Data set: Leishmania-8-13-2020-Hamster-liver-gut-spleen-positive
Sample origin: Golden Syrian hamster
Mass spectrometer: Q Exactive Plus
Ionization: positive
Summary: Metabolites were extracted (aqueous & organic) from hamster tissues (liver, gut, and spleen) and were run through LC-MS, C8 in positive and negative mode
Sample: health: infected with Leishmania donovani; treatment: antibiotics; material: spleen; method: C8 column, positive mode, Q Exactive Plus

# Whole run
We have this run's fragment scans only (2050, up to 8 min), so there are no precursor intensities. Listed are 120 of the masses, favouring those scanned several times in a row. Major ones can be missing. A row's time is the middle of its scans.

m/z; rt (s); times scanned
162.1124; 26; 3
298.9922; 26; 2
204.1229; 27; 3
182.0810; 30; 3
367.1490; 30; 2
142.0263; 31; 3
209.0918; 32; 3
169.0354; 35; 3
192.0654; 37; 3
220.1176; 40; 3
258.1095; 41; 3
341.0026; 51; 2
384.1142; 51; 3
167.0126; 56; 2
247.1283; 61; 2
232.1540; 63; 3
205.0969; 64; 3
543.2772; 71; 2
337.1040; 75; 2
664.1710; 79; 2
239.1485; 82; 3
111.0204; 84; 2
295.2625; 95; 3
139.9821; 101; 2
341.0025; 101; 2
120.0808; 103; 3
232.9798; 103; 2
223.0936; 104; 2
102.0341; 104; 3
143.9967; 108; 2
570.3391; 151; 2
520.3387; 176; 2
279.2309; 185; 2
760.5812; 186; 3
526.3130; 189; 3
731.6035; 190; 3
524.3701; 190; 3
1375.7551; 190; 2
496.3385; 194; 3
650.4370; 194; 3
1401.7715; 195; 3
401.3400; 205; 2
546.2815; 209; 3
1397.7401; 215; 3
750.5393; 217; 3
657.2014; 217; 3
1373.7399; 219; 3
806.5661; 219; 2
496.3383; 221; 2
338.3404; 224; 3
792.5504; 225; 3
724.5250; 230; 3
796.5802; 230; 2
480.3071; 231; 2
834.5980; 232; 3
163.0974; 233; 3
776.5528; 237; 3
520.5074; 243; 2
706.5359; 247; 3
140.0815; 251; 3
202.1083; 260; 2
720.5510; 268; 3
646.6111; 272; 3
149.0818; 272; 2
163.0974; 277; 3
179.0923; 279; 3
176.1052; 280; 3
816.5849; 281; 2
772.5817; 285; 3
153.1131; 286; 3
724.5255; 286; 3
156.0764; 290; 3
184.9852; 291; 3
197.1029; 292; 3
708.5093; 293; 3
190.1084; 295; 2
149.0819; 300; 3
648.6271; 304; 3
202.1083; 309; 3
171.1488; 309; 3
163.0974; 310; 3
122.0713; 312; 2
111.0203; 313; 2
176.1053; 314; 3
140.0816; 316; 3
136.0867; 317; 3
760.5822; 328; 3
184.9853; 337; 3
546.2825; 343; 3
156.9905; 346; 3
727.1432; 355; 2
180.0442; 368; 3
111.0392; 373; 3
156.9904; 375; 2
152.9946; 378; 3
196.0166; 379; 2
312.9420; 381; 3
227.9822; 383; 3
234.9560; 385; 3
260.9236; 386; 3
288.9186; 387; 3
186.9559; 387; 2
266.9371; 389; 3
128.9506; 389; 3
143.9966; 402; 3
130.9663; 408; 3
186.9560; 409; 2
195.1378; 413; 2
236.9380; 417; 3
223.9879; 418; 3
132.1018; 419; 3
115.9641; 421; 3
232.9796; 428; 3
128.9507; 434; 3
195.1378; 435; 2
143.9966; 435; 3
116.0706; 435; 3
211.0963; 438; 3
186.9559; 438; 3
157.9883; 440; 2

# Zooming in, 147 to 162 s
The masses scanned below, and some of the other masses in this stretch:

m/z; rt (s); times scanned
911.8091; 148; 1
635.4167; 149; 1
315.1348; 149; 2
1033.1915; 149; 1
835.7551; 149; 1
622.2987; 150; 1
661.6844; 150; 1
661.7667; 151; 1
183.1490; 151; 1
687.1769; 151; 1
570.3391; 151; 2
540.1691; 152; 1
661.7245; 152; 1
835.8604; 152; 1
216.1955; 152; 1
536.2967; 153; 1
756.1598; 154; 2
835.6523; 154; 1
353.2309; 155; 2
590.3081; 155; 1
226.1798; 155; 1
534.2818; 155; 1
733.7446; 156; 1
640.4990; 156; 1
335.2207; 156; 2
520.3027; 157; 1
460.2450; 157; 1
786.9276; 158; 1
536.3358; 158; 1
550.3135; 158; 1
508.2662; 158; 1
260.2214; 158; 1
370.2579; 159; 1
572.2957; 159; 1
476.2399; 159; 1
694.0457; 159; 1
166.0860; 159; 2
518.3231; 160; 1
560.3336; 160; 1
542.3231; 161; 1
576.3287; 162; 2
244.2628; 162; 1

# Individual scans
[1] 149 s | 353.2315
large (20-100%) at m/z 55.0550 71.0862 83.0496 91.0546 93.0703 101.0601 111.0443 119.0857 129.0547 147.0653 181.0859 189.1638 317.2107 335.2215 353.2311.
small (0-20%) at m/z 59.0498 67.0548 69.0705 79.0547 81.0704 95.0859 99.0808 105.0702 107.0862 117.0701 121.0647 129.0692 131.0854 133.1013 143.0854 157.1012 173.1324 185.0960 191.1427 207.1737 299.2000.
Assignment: Composition C20H33O5+; not identified further.
Peaks: m/z 55.0550 C4H7+; m/z 59.0498 C3H7O+; m/z 67.0548 C5H7+; m/z 69.0705 C5H9+; m/z 71.0862 C5H11+; m/z 79.0547 C6H7+; m/z 81.0704 C6H9+; m/z 83.0496 C5H7O+; m/z 91.0546 C7H7+; m/z 93.0703 C7H9+; m/z 95.0859 C7H11+; m/z 99.0808 C6H11O+; m/z 101.0601 C5H9O2+; m/z 105.0702 C8H9+; m/z 107.0862 C8H11+; m/z 111.0443 C6H7O2+; m/z 117.0701 C9H9+; m/z 119.0857 C9H11+; m/z 121.0647 C8H9O+; m/z 129.0547 C6H9O3+; m/z 129.0692 C10H9+; m/z 131.0854 C10H11+; m/z 133.1013 C10H13+; m/z 143.0854 C11H11+; m/z 147.0653 C6H11O4+; m/z 157.1012 C12H13+; m/z 173.1324 C13H17+ (loss of C7H16O5); m/z 181.0859 C10H13O3+ (loss of C10H20O2); m/z 185.0960 C13H13O+; m/z 189.1638 C14H21+ (loss of C6H12O5); m/z 191.1427 C13H19O+ (loss of C7H14O4); m/z 207.1737 C14H23O+ (loss of C6H10O4); m/z 299.2000 C20H27O2+ (loss of 3 H2O); m/z 317.2107 C20H29O3+ (loss of 2 H2O); m/z 335.2215 C20H31O4+ (loss of H2O); m/z 353.2311 C20H33O5+ (precursor)

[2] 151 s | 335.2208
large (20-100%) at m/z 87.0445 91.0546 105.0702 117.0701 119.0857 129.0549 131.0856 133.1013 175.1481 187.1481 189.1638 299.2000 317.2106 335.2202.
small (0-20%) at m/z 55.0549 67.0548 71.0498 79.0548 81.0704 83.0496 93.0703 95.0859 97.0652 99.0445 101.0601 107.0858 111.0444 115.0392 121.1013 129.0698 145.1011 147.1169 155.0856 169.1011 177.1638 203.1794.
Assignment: Composition C20H31O4+; not identified further.
Peaks: m/z 55.0549 C4H7+; m/z 67.0548 C5H7+; m/z 71.0498 C4H7O+; m/z 79.0548 C6H7+; m/z 81.0704 C6H9+; m/z 83.0496 C5H7O+; m/z 87.0445 C4H7O2+; m/z 91.0546 C7H7+; m/z 93.0703 C7H9+; m/z 95.0859 C7H11+; m/z 97.0652 C6H9O+; m/z 99.0445 C5H7O2+; m/z 101.0601 C5H9O2+; m/z 105.0702 C8H9+; m/z 107.0858 C8H11+; m/z 111.0444 C6H7O2+; m/z 115.0392 C5H7O3+; m/z 117.0701 C9H9+; m/z 119.0857 C9H11+; m/z 121.1013 C9H13+; m/z 129.0549 C6H9O3+; m/z 129.0698 C10H9+; m/z 131.0856 C10H11+; m/z 133.1013 C10H13+; m/z 145.1011 C11H13+ (loss of C9H18O4); m/z 147.1169 C11H15+ (loss of C9H16O4); m/z 155.0856 C12H11+; m/z 169.1011 C13H13+; m/z 175.1481 C13H19+ (loss of C7H12O4); m/z 177.1638 C13H21+ (loss of C7H10O4); m/z 187.1481 C14H19+ (loss of C6H12O4); m/z 189.1638 C14H21+ (loss of C6H10O4); m/z 203.1794 C15H23+ (loss of C5H8O4); m/z 299.2000 C20H27O2+ (loss of 2 H2O); m/z 317.2106 C20H29O3+ (loss of H2O); m/z 335.2202 C20H31O4+ (precursor)

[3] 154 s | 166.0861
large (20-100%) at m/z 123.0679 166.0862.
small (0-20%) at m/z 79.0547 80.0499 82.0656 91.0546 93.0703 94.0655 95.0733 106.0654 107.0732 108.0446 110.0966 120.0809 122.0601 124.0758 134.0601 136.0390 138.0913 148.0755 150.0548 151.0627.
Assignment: Composition C9H12NO2+; not identified further.
Peaks: m/z 79.0547 C6H7+ (loss of C3H5NO2); m/z 80.0499 C5H6N+ (loss of C4H6O2); m/z 82.0656 C5H8N+ (loss of C4H4O2); m/z 91.0546 C7H7+ (loss of C2H5NO2); m/z 94.0655 C6H8N+ (loss of C3H4O2); m/z 106.0654 C7H8N+ (loss of C2H4O2); m/z 108.0446 C6H6NO+ (loss of C3H6O); m/z 110.0966 C7H12N+ (loss of C2O2); m/z 120.0809 C8H10N+ (loss of CH2O2); m/z 122.0601 C7H8NO+ (loss of C2H4O); m/z 123.0679 C7H9NO+•; m/z 124.0758 C7H10NO+ (loss of C2H2O); m/z 134.0601 C8H8NO+ (loss of CH4O); m/z 138.0913 C8H12NO+ (loss of CO); m/z 148.0755 C9H10NO+ (loss of H2O); m/z 151.0627 C8H9NO2+•; m/z 166.0862 C9H12NO2+ (precursor)

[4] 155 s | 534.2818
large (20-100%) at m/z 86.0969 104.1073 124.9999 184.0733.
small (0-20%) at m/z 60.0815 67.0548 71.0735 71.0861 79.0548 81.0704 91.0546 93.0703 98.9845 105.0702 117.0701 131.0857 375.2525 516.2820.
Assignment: Formula candidates: C25H45NO9P+, score 0.55. The first would be C25H44NO9P as [M+H]+. If C25H45NO9P+: fragments: 375.2525 C23H35O4+, 184.0733 C5H15NO4P+, 124.9999 C2H6O4P+, 117.0701 C9H9+, 104.1073 C5H14NO+, 98.9845 H4O4P+, 93.0703 C7H9+, 91.0546 C7H7+, 86.0969 C5H12N+, 81.0704 C6H9+, 79.0548 C6H7+, 67.0548 C5H7+, 60.0815 C3H10N+.

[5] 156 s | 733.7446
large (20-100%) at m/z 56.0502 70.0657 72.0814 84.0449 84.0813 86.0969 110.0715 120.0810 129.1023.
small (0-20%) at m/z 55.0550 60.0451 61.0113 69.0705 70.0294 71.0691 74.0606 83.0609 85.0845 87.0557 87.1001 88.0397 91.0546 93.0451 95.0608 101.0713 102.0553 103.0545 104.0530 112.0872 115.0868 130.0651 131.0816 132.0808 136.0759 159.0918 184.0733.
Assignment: Low-mass fragments fit 159.0918 C10H11N2+, 130.0651 C9H8N+, 120.0810 C8H10N+, 115.0868 C5H11N2O+, 103.0545 C8H7+, 102.0553 C4H8NO2+, 101.0713 C4H9N2O+, 95.0608 C5H7N2+, 93.0451 C5H5N2+, 91.0546 C7H7+, 87.0557 C3H7N2O+, 86.0969 C5H12N+, 84.0813 C5H10N+, 84.0449 C4H6NO+, 83.0609 C4H7N2+, 74.0606 C3H8NO+, 72.0814 C4H10N+, 70.0657 C4H8N+, 70.0294 C3H4NO+, 69.0705 C5H9+, 60.0451 C2H6NO+, 56.0502 C3H6N+, 55.0550 C4H7+. Often a marker: 120.0810 (phenylalanine immonium), 84.0813 (lysine or pipecolate immonium), 84.0449 (glutamate or glutamine fragment); isomers are possible.

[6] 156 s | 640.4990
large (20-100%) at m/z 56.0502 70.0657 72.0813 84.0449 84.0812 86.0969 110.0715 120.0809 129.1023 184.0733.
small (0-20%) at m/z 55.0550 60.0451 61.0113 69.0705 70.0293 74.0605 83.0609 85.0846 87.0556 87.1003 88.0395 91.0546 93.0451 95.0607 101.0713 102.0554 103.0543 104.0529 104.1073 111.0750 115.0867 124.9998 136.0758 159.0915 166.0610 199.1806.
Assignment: Low-mass fragments fit 159.0915 C10H11N2+, 120.0809 C8H10N+, 104.1073 C5H14NO+, 103.0543 C8H7+, 102.0554 C4H8NO2+, 101.0713 C4H9N2O+, 93.0451 C5H5N2+, 91.0546 C7H7+, 87.0556 C3H7N2O+, 86.0969 C5H12N+, 84.0812 C5H10N+, 84.0449 C4H6NO+, 83.0609 C4H7N2+, 74.0605 C3H8NO+, 72.0813 C4H10N+, 70.0657 C4H8N+, 70.0293 C3H4NO+, 69.0705 C5H9+, 60.0451 C2H6NO+, 56.0502 C3H6N+, 55.0550 C4H7+. Often a marker: 120.0809 (phenylalanine immonium), 104.1073 (choline), 84.0812 (lysine or pipecolate immonium); isomers are possible.

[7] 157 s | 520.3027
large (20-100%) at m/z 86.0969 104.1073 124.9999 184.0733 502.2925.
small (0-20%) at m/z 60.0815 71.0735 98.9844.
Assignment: A weak lead: LPC 17:3;O, C25H46NO8P, [M+H]+.
Peaks: m/z 60.0815 C3H10N+; m/z 86.0969 C5H12N+; m/z 104.1073 C5H14NO+; m/z 124.9999 C2H6O4P+; m/z 184.0733 C5H15NO4P+; m/z 502.2925 C25H45NO7P+ (loss of H2O)

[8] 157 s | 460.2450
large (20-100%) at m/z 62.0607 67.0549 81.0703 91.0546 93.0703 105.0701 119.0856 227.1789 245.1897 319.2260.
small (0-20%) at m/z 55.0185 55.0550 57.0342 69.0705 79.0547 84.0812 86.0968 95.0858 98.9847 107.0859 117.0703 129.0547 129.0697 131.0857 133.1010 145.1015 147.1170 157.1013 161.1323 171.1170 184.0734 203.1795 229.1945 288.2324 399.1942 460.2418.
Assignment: Best ion formula, uncertain: C22H39NO7P+. Class: Glycerophospholipids.
Peaks: m/z 55.0185 C3H3O+; m/z 55.0550 C4H7+; m/z 57.0342 C3H5O+; m/z 62.0607 C2H8NO+; m/z 67.0549 C5H7+; m/z 69.0705 C5H9+; m/z 79.0547 C6H7+; m/z 81.0703 C6H9+; m/z 84.0812 C5H10N+; m/z 86.0968 C5H12N+; m/z 91.0546 C7H7+; m/z 93.0703 C7H9+; m/z 95.0858 C7H11+; m/z 98.9847 H4O4P+; m/z 105.0701 C8H9+; m/z 107.0859 C8H11+; m/z 117.0703 C9H9+; m/z 119.0856 C9H11+; m/z 129.0547 C6H9O3+; m/z 129.0697 C10H9+; m/z 131.0857 C10H11+; m/z 133.1010 C10H13+; m/z 145.1015 C11H13+; m/z 147.1170 C11H15+; m/z 157.1013 C12H13+; m/z 161.1323 C12H17+; m/z 171.1170 C13H15+; m/z 184.0734 C5H15NO4P+; m/z 203.1795 C15H23+; m/z 227.1789 C17H23+; m/z 229.1945 C17H25+; m/z 245.1897 C17H25O+; m/z 288.2324 C19H30NO+ (loss of C3H9O6P); m/z 319.2260 C20H31O3+ (loss of C2H8NO4P); m/z 399.1942 C20H32O6P+ (loss of C2H7NO); m/z 460.2418 C22H39NO7P+ (precursor)

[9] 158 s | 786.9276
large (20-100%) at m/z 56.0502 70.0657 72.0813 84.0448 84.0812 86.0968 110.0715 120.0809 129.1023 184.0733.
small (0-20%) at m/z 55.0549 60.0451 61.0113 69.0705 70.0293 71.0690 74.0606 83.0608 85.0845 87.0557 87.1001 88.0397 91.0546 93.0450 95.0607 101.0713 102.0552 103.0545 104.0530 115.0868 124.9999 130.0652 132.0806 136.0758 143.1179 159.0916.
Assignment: Low-mass fragments fit 159.0916 C10H11N2+, 130.0652 C9H8N+, 120.0809 C8H10N+, 115.0868 C5H11N2O+, 110.0715 C5H8N3+, 103.0545 C8H7+, 102.0552 C4H8NO2+, 101.0713 C4H9N2O+, 93.0450 C5H5N2+, 91.0546 C7H7+, 87.0557 C3H7N2O+, 86.0968 C5H12N+, 84.0812 C5H10N+, 84.0448 C4H6NO+, 83.0608 C4H7N2+, 74.0606 C3H8NO+, 72.0813 C4H10N+, 70.0657 C4H8N+, 69.0705 C5H9+, 60.0451 C2H6NO+, 56.0502 C3H6N+, 55.0549 C4H7+. Often a marker: 120.0809 (phenylalanine immonium), 110.0715 (histidine immonium), 84.0812 (lysine or pipecolate immonium); isomers are possible.

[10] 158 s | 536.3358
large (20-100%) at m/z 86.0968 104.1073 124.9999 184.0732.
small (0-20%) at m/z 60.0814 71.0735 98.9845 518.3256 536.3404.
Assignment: A weak lead: LPC 18:2;O, C26H50NO8P, [M+H]+.
Peaks: m/z 60.0814 C3H10N+; m/z 86.0968 C5H12N+; m/z 104.1073 C5H14NO+; m/z 124.9999 C2H6O4P+; m/z 184.0732 C5H15NO4P+; m/z 518.3256 C26H49NO7P+ (loss of H2O); m/z 536.3404 C26H51NO8P+ (precursor)

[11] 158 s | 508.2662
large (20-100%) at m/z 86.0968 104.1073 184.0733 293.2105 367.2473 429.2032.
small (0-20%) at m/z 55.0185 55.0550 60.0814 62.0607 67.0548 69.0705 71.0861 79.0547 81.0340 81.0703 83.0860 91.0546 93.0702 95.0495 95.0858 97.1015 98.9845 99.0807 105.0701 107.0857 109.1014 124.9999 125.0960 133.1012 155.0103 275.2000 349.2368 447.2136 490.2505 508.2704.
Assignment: Neutral losses: C2H8NO4P to 367.2473. Low-mass fragments fit 109.1014 C8H13+, 107.0857 C8H11+, 104.1073 C5H14NO+, 97.1015 C7H13+, 95.0858 C7H11+, 93.0702 C7H9+, 91.0546 C7H7+, 86.0968 C5H12N+, 83.0860 C6H11+, 81.0703 C6H9+, 79.0547 C6H7+, 71.0861 C5H11+, 69.0705 C5H9+, 67.0548 C5H7+, 62.0607 C2H8NO+, 55.0550 C4H7+, 55.0185 C3H3O+. Often a marker: 104.1073 (choline); isomers are possible. Formula candidates: C23H43NO9P+, score 0.33.

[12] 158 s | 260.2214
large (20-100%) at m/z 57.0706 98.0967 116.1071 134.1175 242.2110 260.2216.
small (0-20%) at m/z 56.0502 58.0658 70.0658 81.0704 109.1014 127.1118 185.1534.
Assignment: [M+H]+ of C14H29NO3; best candidate, uncertain: N,N-bis(2-hydroxypropyl)octanamide, CCCCCCCC(=O)N(CC(C)O)CC(C)O. Class: Fatty Acyls.
Structure candidates for C14H29NO3 [M+H]+, most likely first: N,N-bis(2-hydroxypropyl)octanamide, CCCCCCCC(=O)N(CC(C)O)CC(C)O 0.66; none of these 0.34
Peaks: m/z 56.0502 C3H6N+; m/z 57.0706 C4H9+; m/z 58.0658 C3H8N+; m/z 70.0658 C4H8N+ (loss of C10H22O3); m/z 81.0704 C6H9+; m/z 98.0967 C6H12N+ (loss of C8H18O3); m/z 116.1071 C6H14NO+ (loss of C8H16O2); m/z 127.1118 C8H15O+ (loss of C6H15NO2); m/z 134.1175 C6H16NO2+ (loss of C8H14O); m/z 185.1534 C11H21O2+ (loss of C3H9NO); m/z 242.2110 C14H28NO2+ (loss of H2O); m/z 260.2216 C14H30NO3+ (precursor)

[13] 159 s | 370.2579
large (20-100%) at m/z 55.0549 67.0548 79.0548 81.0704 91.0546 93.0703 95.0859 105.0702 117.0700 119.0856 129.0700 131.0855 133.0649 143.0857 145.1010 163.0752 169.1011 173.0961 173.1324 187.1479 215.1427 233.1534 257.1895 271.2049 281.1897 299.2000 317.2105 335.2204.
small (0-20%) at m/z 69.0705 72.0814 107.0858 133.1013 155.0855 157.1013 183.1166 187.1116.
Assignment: [M+NH4]+ of C20H32O5: Prostaglandin E2, CCCCCC(O)C=CC1C(O)CC(=O)C1CC=CCCCC(=O)O, or an isomer much like it. Class: Fatty Acyls.
Structure candidates for C20H32O5 [M+NH4]+, most likely first: Prostaglandin E2, CCCCCC(O)C=CC1C(O)CC(=O)C1CC=CCCCC(=O)O 0.34; PGI2, CCCCCC(O)C=CC1C(O)CC2OC(=CCCCC(=O)O)CC21 0.06; CCCCCC=CCC(O)C=CC1C(=O)CC(O)C1CCCC(=O)O 0.06; CCCCC(O)CC=CC1C(O)CC(=O)C1CC=CCCCC(=O)O 0.04; CCCCCC(O)C=CC1C(O)CC2OCC(=CCCCC(=O)O)C21 0.03; none of these 0.47
Peaks: m/z 55.0549 C4H7+; m/z 67.0548 C5H7+; m/z 69.0705 C5H9+; m/z 79.0548 C6H7+; m/z 81.0704 C6H9+; m/z 91.0546 C7H7+; m/z 93.0703 C7H9+; m/z 95.0859 C7H11+; m/z 105.0702 C8H9+; m/z 107.0858 C8H11+; m/z 117.0700 C9H9+; m/z 119.0856 C9H11+; m/z 129.0700 C10H9+; m/z 131.0855 C10H11+; m/z 133.0649 C9H9O+; m/z 133.1013 C10H13+; m/z 143.0857 C11H11+; m/z 145.1010 C11H13+; m/z 155.0855 C12H11+; m/z 157.1013 C12H13+; m/z 163.0752 C10H11O2+; m/z 169.1011 C13H13+; m/z 173.0961 C12H13O+; m/z 173.1324 C13H17+; m/z 183.1166 C14H15+; m/z 187.1116 C13H15O+; m/z 187.1479 C14H19+; m/z 257.1895 C18H25O+; m/z 271.2049 C19H27O+; m/z 281.1897 C20H25O+; m/z 299.2000 C20H27O2+; m/z 317.2105 C20H29O3+ (loss of 2 H2O + NH3)

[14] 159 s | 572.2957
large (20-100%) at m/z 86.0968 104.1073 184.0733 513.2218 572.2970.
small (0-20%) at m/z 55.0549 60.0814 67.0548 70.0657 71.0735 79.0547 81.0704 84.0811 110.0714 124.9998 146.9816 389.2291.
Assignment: A weak lead: LPS 22:5, C28H46NO9P, [M+H]+. This scan alone may not settle the call.
Peaks: m/z 60.0814 C3H10N+; m/z 67.0548 C5H7+; m/z 70.0657 C4H8N+; m/z 86.0968 C5H12N+; m/z 104.1073 C5H14NO+; m/z 124.9998 C2H6O4P+; m/z 184.0733 C5H15NO4P+; m/z 389.2291 C16H38O8P+ (loss of C12H9NO); m/z 572.2970 C28H47NO9P+ (precursor)

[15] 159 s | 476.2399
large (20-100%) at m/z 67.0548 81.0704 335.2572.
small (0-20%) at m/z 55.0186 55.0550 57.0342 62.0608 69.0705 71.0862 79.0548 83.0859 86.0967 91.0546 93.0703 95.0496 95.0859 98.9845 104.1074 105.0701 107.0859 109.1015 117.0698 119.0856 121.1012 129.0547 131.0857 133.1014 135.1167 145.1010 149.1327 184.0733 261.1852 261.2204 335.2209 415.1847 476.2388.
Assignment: Neutral losses: C2H8NO4P to 335.2209. Formula candidates: C22H39NO8P+, score 0.57. The first would be C22H38NO8P as [M+H]+. If C22H39NO8P+: assigned product ions: 335.2572 C21H35O3+, 335.2209 C20H31O4+, 184.0733 C5H15NO4P+, 135.1167 C10H15+, 131.0857 C10H11+, 129.0547 C6H9O3+, 121.1012 C9H13+, 119.0856 C9H11+, 109.1015 C8H13+, 107.0859 C8H11+, 105.0701 C8H9+, 104.1074 C5H14NO+, 95.0859 C7H11+, 93.0703 C7H9+, 91.0546 C7H7+, 86.0967 C5H12N+, 81.0704 C6H9+, 79.0548 C6H7+, 69.0705 C5H9+, 67.0548 C5H7+, 57.0342 C3H5O+, 55.0550 C4H7+.

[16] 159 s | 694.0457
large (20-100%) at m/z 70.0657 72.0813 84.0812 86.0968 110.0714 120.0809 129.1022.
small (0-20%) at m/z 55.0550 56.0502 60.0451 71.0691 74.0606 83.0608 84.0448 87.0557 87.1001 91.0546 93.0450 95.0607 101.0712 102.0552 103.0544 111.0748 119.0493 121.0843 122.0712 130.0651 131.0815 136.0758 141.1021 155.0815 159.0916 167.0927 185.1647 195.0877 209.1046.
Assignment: Low-mass fragments fit 159.0916 C10H11N2+, 131.0815 C5H11N2O2+, 120.0809 C8H10N+, 110.0714 C5H8N3+, 103.0544 C8H7+, 95.0607 C5H7N2+, 93.0450 C5H5N2+, 91.0546 C7H7+, 87.0557 C3H7N2O+, 86.0968 C5H12N+, 84.0812 C5H10N+, 84.0448 C4H6NO+, 83.0608 C4H7N2+, 74.0606 C3H8NO+, 72.0813 C4H10N+, 70.0657 C4H8N+, 60.0451 C2H6NO+, 56.0502 C3H6N+, 55.0550 C4H7+. Often a marker: 120.0809 (phenylalanine immonium), 110.0714 (histidine immonium), 86.0968 (leucine or isoleucine immonium); isomers are possible.

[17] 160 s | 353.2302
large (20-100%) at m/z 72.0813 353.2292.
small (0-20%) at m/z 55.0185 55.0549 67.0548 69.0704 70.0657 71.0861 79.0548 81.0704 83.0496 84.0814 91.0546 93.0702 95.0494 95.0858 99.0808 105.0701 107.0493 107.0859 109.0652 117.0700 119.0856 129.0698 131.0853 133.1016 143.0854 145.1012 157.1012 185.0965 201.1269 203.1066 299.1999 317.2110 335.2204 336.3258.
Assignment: Appears at about the same time as scan 13, and the two masses fit one molecule, C20H32O5, as [M+NH4]+ there and [M+H]+ here. From this scan alone: Neutral losses: H2O to 335.2204, 2 H2O to 317.2110, 3 H2O to 299.1999. Low-mass fragments fit 157.1012 C12H13+, 145.1012 C11H13+, 143.0854 C11H11+, 133.1016 C10H13+, 131.0853 C10H11+, 129.0698 C10H9+, 119.0856 C9H11+, 117.0700 C9H9+, 109.0652 C7H9O+, 107.0859 C8H11+, 105.0701 C8H9+, 99.0808 C6H11O+, 95.0858 C7H11+, 93.0702 C7H9+, 91.0546 C7H7+, 84.0814 C5H10N+, 83.0496 C5H7O+, 81.0704 C6H9+, 79.0548 C6H7+, 72.0813 C4H10N+, 71.0861 C5H11+, 70.0657 C4H8N+, 69.0704 C5H9+, 67.0548 C5H7+, 55.0549 C4H7+, 55.0185 C3H3O+.

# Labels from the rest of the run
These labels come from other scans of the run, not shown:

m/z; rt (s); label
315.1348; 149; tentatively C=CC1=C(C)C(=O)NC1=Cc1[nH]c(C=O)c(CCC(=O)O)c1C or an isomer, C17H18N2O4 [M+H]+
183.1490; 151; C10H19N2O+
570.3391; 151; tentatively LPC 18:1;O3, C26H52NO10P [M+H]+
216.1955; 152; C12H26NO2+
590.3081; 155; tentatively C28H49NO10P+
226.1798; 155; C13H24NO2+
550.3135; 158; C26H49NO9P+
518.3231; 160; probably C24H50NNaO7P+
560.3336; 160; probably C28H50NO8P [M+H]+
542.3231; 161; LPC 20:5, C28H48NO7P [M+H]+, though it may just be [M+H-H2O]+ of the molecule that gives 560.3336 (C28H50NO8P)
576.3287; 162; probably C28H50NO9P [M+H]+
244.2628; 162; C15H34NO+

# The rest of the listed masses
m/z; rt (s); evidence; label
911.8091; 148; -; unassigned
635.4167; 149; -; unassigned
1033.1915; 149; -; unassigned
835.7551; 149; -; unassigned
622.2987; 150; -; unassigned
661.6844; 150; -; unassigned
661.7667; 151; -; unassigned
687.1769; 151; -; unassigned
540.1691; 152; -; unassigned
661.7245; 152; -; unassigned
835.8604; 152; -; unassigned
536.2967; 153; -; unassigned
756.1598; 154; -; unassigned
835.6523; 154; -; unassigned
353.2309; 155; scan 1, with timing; probably [M+H]+ of the molecule that gives 370.2579 (Prostaglandin E2 or an isomer)
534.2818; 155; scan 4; unassigned
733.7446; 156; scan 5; unassigned
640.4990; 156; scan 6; unassigned
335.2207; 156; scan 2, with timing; probably [M+H-H2O]+ of the molecule that gives 370.2579 (Prostaglandin E2 or an isomer)
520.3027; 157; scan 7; tentatively LPC 17:3;O, C25H46NO8P [M+H]+
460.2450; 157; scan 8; tentatively C22H39NO7P+
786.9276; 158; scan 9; unassigned
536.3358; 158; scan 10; tentatively LPC 18:2;O, C26H50NO8P [M+H]+
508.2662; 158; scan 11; unassigned
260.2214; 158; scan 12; tentatively N,N-bis(2-hydroxypropyl)octanamide, C14H29NO3 [M+H]+, usually a lab contaminant
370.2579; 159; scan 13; Prostaglandin E2 or an isomer, C20H32O5 [M+NH4]+
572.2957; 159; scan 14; tentatively LPS 22:5, C28H46NO9P [M+H]+
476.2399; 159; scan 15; unassigned
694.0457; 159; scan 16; unassigned
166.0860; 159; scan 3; C9H12NO2+

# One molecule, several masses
- At 159 s, 3 masses probably come from one molecule, Prostaglandin E2 or an isomer (C20H32O5): 370.2579 [M+NH4]+, 353.2309 [M+H]+ and 335.2207 [M+H-H2O]+.